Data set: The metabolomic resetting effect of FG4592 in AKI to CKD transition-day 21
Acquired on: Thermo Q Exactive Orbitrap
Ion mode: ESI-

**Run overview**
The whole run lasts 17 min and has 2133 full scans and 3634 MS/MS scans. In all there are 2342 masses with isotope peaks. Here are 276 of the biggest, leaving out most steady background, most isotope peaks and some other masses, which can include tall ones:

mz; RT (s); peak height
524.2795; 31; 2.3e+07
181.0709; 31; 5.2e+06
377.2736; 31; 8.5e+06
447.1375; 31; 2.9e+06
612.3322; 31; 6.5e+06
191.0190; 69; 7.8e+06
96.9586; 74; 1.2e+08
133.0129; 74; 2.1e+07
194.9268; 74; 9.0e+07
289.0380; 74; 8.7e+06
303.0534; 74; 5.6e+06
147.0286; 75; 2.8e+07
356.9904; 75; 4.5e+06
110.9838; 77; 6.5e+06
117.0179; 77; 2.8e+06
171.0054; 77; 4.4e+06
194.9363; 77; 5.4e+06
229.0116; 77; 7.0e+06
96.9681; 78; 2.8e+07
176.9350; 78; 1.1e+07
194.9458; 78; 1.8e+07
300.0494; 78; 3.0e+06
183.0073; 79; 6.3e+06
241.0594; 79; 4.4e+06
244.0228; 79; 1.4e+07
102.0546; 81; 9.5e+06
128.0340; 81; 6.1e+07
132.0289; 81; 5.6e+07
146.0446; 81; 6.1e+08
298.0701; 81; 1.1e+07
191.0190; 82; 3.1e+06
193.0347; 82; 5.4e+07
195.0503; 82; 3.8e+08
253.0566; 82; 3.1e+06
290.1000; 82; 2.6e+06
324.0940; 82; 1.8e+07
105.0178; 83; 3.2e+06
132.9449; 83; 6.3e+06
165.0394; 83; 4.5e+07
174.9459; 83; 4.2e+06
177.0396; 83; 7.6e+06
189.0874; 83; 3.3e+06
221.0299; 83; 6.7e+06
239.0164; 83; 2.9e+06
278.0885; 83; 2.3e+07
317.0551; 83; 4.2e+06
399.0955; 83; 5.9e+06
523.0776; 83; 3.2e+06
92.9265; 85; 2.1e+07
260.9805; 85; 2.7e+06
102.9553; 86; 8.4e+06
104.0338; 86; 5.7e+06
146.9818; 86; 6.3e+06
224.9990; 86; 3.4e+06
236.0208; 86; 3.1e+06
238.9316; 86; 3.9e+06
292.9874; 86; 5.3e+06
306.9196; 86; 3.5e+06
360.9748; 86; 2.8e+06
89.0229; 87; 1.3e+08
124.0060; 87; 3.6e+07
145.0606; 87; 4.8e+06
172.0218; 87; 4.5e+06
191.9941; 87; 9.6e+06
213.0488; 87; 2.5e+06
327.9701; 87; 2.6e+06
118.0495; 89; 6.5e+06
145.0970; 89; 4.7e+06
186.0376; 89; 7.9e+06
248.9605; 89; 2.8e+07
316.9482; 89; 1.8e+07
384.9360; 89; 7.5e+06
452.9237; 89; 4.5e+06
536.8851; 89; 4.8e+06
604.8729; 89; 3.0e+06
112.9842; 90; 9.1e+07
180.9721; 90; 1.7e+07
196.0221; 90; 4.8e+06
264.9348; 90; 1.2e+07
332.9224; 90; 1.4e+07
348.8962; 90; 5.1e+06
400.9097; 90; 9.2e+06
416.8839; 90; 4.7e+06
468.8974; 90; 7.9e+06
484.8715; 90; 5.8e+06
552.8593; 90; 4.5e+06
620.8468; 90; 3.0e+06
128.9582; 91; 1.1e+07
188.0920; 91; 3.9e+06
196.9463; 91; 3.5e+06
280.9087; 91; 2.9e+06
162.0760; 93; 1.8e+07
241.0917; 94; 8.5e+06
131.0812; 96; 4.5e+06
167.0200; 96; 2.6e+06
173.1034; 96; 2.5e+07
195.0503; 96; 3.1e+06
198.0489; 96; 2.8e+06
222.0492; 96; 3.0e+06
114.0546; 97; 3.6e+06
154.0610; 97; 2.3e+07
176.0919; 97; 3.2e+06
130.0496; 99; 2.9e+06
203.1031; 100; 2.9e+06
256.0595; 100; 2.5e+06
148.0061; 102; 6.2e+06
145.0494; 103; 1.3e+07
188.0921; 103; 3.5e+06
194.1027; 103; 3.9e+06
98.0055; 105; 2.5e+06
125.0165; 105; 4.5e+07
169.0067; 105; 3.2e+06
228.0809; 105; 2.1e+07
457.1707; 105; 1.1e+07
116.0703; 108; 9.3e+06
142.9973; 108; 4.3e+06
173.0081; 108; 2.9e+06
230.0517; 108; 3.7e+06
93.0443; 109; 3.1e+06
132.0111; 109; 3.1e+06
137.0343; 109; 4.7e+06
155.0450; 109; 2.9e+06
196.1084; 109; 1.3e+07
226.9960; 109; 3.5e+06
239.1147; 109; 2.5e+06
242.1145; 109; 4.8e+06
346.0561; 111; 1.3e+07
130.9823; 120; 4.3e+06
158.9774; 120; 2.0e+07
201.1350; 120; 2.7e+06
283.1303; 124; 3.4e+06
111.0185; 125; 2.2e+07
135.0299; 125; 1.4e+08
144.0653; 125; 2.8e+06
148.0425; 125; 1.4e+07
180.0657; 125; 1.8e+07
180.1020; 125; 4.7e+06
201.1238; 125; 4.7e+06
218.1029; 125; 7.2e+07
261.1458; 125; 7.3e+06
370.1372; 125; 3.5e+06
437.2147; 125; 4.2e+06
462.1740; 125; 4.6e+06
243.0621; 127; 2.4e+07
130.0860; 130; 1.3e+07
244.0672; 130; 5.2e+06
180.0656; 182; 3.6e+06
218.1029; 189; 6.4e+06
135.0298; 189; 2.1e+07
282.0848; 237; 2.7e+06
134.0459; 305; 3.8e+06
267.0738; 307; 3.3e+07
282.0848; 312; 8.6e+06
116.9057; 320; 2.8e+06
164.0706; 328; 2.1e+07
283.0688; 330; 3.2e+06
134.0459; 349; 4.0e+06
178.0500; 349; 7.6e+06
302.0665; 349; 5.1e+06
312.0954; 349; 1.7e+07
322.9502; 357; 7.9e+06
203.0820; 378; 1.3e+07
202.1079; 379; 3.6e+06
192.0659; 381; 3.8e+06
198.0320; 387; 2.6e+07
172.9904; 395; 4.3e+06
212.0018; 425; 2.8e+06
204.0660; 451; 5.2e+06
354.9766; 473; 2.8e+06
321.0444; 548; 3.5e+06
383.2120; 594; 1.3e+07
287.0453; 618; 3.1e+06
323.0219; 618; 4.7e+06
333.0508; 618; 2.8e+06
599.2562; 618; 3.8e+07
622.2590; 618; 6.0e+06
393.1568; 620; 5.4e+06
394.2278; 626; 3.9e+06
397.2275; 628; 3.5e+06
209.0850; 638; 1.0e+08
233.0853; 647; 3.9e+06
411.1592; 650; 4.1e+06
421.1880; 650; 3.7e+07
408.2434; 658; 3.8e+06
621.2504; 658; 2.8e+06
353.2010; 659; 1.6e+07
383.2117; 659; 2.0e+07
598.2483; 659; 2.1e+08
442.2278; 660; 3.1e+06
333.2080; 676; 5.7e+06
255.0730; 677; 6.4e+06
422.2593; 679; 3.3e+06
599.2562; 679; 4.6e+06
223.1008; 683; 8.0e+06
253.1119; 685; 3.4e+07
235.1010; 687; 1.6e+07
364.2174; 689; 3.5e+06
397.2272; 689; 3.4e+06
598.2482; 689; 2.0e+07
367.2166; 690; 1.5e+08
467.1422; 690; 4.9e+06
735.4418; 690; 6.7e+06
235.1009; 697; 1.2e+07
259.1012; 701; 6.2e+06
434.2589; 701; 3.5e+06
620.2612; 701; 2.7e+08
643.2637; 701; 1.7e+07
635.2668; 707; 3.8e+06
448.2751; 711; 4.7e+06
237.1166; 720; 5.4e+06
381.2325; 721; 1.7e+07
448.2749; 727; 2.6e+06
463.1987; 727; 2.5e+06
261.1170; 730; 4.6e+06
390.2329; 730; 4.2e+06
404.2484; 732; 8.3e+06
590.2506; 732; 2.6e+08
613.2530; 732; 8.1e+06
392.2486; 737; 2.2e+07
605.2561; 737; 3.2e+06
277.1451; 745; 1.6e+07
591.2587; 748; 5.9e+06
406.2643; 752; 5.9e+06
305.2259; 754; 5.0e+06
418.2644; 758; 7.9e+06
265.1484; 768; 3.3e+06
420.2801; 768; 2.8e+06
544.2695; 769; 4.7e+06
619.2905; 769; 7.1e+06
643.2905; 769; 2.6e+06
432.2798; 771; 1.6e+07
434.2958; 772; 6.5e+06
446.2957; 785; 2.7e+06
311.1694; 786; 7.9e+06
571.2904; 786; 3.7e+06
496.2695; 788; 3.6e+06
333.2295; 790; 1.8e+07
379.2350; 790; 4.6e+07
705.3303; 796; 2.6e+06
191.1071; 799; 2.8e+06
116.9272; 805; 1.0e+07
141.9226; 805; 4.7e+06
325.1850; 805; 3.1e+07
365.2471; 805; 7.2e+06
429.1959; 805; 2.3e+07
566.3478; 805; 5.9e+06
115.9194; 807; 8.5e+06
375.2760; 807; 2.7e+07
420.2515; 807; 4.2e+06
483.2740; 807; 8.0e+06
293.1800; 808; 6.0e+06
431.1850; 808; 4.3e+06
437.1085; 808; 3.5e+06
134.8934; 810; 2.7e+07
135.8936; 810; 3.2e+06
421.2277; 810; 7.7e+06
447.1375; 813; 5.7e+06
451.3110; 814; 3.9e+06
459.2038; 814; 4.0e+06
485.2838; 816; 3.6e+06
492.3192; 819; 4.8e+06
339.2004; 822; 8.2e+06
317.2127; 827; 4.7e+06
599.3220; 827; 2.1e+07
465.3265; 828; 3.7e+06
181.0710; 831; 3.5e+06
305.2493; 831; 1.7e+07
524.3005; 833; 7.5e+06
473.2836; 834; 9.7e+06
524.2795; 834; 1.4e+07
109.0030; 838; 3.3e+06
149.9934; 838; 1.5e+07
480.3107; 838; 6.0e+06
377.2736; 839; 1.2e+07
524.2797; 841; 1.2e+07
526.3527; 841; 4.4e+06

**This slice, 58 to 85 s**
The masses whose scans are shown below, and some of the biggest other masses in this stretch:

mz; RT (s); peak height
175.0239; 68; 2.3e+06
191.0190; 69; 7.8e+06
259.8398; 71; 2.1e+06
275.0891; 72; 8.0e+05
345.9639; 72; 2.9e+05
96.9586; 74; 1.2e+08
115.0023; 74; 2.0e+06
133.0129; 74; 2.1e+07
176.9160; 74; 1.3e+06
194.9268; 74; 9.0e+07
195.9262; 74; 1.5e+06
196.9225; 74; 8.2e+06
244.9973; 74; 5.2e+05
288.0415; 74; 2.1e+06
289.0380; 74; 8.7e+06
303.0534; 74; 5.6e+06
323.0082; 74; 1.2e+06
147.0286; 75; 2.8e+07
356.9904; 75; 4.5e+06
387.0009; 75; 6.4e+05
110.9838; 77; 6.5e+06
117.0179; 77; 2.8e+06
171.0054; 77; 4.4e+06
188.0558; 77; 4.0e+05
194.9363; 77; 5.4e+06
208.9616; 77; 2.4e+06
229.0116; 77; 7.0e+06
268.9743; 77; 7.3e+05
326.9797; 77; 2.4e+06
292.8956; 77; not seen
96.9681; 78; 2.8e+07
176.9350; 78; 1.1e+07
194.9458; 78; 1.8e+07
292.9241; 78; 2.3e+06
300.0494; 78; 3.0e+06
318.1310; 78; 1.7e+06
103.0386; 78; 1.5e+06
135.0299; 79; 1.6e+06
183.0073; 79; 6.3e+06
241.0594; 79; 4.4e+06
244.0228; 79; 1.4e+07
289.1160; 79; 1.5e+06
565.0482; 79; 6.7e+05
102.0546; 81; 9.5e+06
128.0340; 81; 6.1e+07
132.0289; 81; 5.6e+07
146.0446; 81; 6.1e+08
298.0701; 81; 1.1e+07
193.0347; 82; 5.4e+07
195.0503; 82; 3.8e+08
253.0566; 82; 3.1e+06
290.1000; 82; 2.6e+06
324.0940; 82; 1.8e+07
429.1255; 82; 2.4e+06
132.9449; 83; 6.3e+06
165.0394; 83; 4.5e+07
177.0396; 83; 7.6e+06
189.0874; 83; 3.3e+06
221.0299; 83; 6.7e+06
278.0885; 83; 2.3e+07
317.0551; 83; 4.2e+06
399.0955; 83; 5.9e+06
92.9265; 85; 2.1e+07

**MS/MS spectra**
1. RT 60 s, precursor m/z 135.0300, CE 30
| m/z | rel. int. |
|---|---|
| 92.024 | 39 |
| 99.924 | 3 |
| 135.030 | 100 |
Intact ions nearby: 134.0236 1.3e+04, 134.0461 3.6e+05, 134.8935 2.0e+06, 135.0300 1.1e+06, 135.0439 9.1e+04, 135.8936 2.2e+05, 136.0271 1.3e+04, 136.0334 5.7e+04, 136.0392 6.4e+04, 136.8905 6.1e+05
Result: The ion is C5H3N4O-.
Assigned peaks:
- 92.024 = C4H2N3- loss of HNCO
- 135.030 = C5H3N4O- precursor

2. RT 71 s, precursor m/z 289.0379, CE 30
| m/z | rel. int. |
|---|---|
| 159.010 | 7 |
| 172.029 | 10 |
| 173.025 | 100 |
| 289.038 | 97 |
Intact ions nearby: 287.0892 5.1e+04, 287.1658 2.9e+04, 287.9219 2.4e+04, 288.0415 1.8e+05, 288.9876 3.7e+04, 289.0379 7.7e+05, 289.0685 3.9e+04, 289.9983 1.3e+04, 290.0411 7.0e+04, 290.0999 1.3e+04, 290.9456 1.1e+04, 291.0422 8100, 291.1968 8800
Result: Formula candidates: C12H9N4O3S- 0.16. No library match.

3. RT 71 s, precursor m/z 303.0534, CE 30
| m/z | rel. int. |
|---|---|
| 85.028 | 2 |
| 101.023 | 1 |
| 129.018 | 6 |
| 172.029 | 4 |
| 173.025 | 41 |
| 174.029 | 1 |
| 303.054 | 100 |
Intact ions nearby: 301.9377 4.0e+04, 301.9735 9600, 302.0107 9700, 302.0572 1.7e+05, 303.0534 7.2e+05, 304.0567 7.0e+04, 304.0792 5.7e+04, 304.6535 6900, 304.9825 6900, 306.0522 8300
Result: Formula candidates: C13H11N4O3S- 0.17. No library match.

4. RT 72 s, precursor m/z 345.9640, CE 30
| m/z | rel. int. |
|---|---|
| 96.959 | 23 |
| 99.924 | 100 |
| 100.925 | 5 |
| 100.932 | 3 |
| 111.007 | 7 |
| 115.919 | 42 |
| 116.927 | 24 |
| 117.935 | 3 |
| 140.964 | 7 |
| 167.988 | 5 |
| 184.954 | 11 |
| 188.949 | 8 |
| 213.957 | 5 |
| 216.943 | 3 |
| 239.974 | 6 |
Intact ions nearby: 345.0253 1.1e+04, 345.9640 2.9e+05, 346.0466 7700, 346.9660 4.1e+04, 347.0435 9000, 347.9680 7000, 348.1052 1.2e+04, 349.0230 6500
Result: Likely inorganic or metal-containing ion.

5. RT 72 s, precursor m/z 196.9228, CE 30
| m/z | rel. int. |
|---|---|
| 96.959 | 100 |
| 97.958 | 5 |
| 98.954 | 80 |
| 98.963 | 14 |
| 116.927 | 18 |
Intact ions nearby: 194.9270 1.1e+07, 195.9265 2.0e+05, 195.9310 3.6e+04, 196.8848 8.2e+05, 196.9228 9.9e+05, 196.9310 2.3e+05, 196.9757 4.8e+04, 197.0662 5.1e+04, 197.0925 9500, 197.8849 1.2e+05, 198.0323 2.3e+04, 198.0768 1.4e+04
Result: Likely inorganic or metal-containing ion. The spectrum may be mixed.

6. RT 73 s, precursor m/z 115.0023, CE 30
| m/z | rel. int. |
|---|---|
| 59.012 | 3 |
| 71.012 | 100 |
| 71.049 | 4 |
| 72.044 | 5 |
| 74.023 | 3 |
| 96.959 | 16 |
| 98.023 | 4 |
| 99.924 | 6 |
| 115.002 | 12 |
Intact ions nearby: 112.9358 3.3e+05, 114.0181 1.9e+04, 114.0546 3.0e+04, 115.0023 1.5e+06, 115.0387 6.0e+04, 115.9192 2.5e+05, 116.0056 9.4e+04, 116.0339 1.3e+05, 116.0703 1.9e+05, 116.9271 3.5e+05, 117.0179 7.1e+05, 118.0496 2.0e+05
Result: Likely formula C4H4O4 ([M-H]-, ion C4H3O4-). A better scan would help confirm this.
Ranked candidates for C4H4O4 [M-H]-:
- Fumaric acid, O=C(O)C=CC(=O)O (0.29)
- 3-hydroxy-4-oxobut-2-enoic acid, O=CC(O)=CC(=O)O (0.06)
- 2-oxooxetane-3-carboxylic acid, O=C(O)C1COC1=O (0.03)
- other (0.62)
Assigned peaks:
- 71.012 = C3H3O2- loss of CO2
- 115.002 = C4H3O4- precursor

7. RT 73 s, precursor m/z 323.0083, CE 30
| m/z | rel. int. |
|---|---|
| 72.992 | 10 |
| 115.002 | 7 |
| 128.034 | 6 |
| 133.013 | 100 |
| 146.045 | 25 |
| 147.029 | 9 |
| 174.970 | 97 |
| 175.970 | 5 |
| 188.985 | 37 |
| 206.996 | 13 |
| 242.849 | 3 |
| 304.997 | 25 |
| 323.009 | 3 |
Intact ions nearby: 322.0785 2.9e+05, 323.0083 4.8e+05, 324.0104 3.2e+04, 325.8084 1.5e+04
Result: Mass differences fit H2O to 304.997. Fragments with one fitting formula: 115.002 C4H3O4-, 72.992 C2HO3-. Formula candidates: C10H12ClN2O6S- 0.13. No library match.

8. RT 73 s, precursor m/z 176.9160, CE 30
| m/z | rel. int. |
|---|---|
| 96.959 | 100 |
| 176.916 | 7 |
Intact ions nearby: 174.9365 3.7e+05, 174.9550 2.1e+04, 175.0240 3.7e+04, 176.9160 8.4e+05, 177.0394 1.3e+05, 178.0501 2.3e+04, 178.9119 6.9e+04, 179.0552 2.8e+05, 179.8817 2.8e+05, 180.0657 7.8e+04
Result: Likely inorganic or metal-containing ion. A better scan would help confirm this.

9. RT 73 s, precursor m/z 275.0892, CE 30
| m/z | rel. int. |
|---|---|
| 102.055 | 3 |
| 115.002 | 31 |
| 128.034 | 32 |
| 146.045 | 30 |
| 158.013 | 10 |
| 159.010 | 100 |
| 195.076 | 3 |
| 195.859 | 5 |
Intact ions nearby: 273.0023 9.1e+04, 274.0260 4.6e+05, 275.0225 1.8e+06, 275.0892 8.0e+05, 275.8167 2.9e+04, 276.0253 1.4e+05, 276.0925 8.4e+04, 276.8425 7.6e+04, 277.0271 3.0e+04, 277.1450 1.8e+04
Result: The ion is C10H15N2O7-. The spectrum may be mixed.

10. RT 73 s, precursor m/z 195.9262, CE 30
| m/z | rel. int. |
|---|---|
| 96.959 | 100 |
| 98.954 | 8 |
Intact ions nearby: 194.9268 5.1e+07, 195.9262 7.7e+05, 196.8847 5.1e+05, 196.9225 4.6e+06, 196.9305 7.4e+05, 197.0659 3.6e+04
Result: Likely inorganic or metal-containing ion.

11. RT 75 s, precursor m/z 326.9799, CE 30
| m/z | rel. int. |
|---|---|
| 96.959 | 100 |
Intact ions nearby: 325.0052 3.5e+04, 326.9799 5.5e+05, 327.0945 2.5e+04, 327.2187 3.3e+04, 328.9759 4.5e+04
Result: Likely inorganic or metal-containing ion. A better scan would help confirm this.

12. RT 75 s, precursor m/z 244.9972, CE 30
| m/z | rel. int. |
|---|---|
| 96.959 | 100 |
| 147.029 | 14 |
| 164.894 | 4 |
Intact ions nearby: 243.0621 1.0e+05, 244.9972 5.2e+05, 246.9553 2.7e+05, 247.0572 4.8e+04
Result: Likely inorganic or metal-containing ion.

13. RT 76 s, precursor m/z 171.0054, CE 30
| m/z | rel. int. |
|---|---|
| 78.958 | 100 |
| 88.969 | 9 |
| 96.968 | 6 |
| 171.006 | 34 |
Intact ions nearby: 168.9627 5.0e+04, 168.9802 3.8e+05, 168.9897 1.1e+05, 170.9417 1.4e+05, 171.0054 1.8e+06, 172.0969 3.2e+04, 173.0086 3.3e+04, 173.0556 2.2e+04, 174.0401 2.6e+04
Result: Likely formula C3H9O6P ([M-H]-, ion C3H8O6P-).
Ranked candidates for C3H9O6P [M-H]-:
- Glycerol 3-phosphate, O=P(O)(O)OCC(O)CO (0.14)
- Glycerol 2-phosphate, O=P(O)(O)OC(CO)CO (0.06)
- 1,1-dihydroxypropan-2-yl dihydrogen phosphate, CC(OP(=O)(O)O)C(O)O (0.05)
- other (0.75)
Assigned peaks:
- 78.958 = O3P- loss of C3H8O3
- 96.968 = H2O4P- loss of C3H6O2
- 171.006 = C3H8O6P- precursor

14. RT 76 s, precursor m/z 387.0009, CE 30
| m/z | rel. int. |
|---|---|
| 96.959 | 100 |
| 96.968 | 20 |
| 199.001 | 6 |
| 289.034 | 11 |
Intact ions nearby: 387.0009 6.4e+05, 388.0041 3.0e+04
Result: Likely inorganic or metal-containing ion.

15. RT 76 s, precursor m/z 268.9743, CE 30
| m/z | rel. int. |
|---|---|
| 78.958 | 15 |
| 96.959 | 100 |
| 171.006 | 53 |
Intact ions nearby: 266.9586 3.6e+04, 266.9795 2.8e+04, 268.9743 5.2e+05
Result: Likely inorganic or metal-containing ion.

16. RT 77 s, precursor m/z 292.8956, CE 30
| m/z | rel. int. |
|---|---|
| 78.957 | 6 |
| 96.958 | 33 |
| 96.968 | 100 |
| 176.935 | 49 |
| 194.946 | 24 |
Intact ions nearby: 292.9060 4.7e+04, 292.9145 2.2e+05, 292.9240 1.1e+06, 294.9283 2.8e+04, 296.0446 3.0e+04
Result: Likely inorganic or metal-containing ion.

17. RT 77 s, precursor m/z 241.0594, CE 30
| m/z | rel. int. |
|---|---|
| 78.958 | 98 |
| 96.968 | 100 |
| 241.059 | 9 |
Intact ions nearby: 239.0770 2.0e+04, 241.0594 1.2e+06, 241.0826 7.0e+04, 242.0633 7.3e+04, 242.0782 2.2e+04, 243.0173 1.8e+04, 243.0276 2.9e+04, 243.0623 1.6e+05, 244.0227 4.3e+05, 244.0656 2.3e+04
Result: Likely formula C6H15N2O6P ([M-H]-, ion C6H14N2O6P-).
Ranked candidates for C6H15N2O6P [M-H]-:
- NCCCNC(COP(=O)(O)O)C(=O)O (in silico) (0.06)
- 5-phosphonooxy-lysine, NCC(CCC(N)C(=O)O)OP(=O)(O)O (0.05)
- other (0.89)
Assigned peaks:
- 78.958 = O3P-
- 96.968 = H2O4P-
- 241.059 = C6H14N2O6P- precursor

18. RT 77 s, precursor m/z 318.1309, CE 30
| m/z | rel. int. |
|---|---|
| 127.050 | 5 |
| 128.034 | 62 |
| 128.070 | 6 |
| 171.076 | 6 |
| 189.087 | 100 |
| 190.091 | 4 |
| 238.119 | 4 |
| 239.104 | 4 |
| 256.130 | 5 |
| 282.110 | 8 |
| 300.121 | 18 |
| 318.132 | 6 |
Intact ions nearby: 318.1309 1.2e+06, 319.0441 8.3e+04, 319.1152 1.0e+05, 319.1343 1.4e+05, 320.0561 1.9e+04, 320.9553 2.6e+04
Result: The ion is C12H20N3O7-.
Assigned peaks:
- 127.050 = C5H7N2O2-
- 128.034 = C5H6NO3-
- 128.070 = C6H10NO2-
- 171.076 = C7H11N2O3-
- 189.087 = C7H13N2O4-
- 238.119 = C11H16N3O3- loss of CH4O4
- 239.104 = C11H15N2O4- loss of CH5NO3
- 256.130 = C11H18N3O4- loss of CH2O3

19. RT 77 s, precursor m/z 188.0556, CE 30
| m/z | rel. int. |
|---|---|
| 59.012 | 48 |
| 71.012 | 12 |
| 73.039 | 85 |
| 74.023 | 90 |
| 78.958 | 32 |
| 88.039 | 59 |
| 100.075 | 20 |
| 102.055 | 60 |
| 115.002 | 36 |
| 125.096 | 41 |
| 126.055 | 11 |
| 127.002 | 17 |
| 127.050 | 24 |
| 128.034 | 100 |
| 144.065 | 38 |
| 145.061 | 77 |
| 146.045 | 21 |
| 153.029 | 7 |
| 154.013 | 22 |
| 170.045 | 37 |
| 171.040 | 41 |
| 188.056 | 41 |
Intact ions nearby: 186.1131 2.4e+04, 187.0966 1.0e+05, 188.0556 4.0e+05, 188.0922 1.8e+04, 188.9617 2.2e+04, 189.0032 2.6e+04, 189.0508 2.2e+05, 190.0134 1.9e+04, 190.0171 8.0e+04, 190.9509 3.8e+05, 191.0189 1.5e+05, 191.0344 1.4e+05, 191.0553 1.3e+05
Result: The ion is C7H10NO5-. Likely class: Carboxylic acids and derivatives.
Assigned peaks:
- 59.012 = C2H3O2-
- 71.012 = C3H3O2-
- 74.023 = C2H4NO2-
- 88.039 = C3H6NO2-
- 100.075 = C5H10NO- loss of C2O4
- 102.055 = C4H8NO2- loss of C3H2O3
- 115.002 = C4H3O4- loss of C3H7NO
- 126.055 = C6H8NO2- loss of CH2O3
- 127.002 = C5H3O4- loss of C2H7NO
- 128.034 = C5H6NO3- loss of C2H4O2
- 144.065 = C6H10NO3- loss of CO2
- 146.045 = C5H8NO4- loss of C2H2O
- 154.013 = C6H4NO4-
- 170.045 = C7H8NO4- loss of H2O
- 188.056 = C7H10NO5- precursor

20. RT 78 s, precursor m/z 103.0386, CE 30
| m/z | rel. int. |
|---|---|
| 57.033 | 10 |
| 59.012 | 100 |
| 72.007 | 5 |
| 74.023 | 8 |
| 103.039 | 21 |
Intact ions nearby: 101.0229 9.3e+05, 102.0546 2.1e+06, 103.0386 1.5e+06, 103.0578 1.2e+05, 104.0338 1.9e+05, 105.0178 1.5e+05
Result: The ion is C4H7O3-.
Assigned peaks:
- 57.033 = C3H5O- loss of CH2O2
- 59.012 = C2H3O2- loss of C2H4O
- 103.039 = C4H7O3- precursor

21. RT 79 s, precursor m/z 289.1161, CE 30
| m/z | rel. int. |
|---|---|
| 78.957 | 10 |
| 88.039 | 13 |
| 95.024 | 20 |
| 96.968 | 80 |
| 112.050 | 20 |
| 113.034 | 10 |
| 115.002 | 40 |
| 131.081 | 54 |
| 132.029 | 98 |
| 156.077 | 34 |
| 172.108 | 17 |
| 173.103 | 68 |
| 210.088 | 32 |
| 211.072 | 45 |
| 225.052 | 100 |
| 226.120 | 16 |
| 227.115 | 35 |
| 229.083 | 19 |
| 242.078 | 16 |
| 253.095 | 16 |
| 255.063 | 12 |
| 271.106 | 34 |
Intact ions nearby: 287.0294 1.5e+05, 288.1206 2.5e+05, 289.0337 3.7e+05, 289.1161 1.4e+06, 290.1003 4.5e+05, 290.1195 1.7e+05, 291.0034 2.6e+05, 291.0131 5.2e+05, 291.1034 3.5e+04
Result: Best structure, with high confidence: Argininosuccinic acid, N=C(NCCCC(N)C(=O)O)NC(CC(=O)O)C(=O)O (C10H18N4O6, [M-H]-).
Ranked candidates for C10H18N4O6 [M-H]-:
- Argininosuccinic acid, N=C(NCCCC(N)C(=O)O)NC(CC(=O)O)C(=O)O (0.96)
- other (0.04)
Assigned peaks:
- 88.039 = C3H6NO2-
- 95.024 = C4H3N2O-
- 112.050 = C4H6N3O-
- 113.034 = C4H5N2O2-
- 115.002 = C4H3O4- (piece *C(CC(=O)O)C(=O)O)
- 131.081 = C5H11N2O2- (piece *NCCCC(N)C(=O)O)
- 132.029 = C4H6NO4- (piece *NC(CC(=O)O)C(=O)O)
- 156.077 = C6H10N3O2- (piece *C(=N)NCCCC(N)C(=O)O)
- 172.108 = C7H14N3O2-
- 173.103 = C6H13N4O2- (piece *NC(=N)NCCCC(N)C(=O)O)
- 210.088 = C9H12N3O3- loss of CH5NO3
- 211.072 = C9H11N2O4- loss of CH6N2O2

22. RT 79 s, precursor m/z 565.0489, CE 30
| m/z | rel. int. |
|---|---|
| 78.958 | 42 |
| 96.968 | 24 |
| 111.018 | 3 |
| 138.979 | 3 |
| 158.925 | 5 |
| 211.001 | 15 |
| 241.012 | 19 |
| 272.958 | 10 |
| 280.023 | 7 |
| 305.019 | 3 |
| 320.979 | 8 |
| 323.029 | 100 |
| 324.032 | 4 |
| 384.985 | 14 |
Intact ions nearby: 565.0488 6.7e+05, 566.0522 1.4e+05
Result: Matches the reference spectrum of Uridine diphosphate glucose. Formula C15H24N2O17P2, ion [M-H]-, structure O=c1ccn(C2OC(COP(=O)(O)OP(=O)(O)OC3OC(CO)C(O)C(O)C3O)C(O)C2O)c(=O)[nH]1. No standard was run, so an isomer is possible.
Assigned peaks:
- 78.958 = O3P-
- 96.968 = H2O4P-
- 111.018 = C4H3N2O2-

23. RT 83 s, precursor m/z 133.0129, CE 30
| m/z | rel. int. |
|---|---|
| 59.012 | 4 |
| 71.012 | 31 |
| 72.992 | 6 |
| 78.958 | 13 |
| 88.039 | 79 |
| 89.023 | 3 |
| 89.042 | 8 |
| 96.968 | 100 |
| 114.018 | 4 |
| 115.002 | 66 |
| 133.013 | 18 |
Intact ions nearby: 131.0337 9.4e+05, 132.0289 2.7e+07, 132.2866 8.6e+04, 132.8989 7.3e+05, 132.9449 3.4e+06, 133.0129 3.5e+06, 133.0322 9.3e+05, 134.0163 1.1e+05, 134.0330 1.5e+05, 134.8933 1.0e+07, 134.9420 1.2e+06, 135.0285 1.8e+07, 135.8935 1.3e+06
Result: The ion is C4H5O5-. Much of the strong signal is not assigned to this ion. The spectrum may be mixed.

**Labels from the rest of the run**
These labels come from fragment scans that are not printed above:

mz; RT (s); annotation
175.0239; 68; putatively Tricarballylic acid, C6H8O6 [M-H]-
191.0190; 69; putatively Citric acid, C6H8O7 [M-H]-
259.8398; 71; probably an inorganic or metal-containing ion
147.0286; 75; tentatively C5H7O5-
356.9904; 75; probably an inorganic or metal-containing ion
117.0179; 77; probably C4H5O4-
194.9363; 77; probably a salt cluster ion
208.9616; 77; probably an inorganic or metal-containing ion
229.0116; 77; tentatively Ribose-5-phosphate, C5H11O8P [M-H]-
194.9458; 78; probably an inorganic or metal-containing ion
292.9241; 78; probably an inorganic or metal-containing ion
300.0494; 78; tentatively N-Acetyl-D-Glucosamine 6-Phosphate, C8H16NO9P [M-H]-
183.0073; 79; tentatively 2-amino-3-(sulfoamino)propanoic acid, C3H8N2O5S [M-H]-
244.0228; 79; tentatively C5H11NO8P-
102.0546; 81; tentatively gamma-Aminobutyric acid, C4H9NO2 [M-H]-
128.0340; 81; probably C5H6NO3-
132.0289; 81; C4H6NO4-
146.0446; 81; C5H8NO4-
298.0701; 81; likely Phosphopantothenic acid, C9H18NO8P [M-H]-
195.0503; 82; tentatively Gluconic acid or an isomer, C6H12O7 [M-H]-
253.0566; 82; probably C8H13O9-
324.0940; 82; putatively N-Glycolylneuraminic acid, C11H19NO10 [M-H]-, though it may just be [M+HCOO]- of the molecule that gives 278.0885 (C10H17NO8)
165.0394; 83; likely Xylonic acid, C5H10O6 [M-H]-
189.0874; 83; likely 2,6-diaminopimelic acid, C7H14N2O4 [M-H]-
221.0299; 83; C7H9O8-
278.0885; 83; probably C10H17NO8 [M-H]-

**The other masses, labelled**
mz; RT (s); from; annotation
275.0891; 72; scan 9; probably C10H15N2O7- (the spectrum may be mixed)
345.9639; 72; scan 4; probably an inorganic or metal-containing ion
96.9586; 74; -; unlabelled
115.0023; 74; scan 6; probably C4H4O4 [M-H]-
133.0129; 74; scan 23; probably C4H5O5- (the spectrum may be mixed)
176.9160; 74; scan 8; probably an inorganic or metal-containing ion
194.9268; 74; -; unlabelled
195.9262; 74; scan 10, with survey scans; probably an isotope peak of 194.9268
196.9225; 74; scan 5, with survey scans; probably an isotope peak of 194.9268
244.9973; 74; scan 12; probably an inorganic or metal-containing ion
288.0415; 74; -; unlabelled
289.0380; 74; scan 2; unlabelled
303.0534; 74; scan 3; unlabelled
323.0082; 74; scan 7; unlabelled
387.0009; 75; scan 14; probably an inorganic or metal-containing ion
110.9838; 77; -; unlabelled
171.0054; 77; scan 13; probably C3H9O6P [M-H]-
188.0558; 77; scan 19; C7H10NO5-
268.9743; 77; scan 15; probably an inorganic or metal-containing ion
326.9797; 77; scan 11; probably an inorganic or metal-containing ion
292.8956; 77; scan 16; probably an inorganic or metal-containing ion (not in the survey scan, so doubtful)
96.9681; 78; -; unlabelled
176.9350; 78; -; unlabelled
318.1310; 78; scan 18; C12H20N3O7-
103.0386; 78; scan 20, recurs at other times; C4H7O3- (perhaps background, or a peak's tail)
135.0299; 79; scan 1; C5H3N4O-
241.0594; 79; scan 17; probably C6H15N2O6P [M-H]-
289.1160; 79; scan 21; Argininosuccinic acid, C10H18N4O6 [M-H]-
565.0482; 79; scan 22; putatively Uridine diphosphate glucose or an isomer, C15H24N2O17P2 [M-H]-
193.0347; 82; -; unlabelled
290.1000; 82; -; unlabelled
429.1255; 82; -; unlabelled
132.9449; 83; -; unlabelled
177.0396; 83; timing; probably [M-H-H2O]- of the molecule that gives 195.0503 (tentatively Gluconic acid or an isomer)
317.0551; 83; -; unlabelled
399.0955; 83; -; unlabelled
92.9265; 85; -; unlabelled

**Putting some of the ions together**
- At 82 s, 2 masses probably come from one molecule, tentatively Gluconic acid or an isomer (C6H12O7): 195.0503 [M-H]- and 177.0396 [M-H-H2O]-.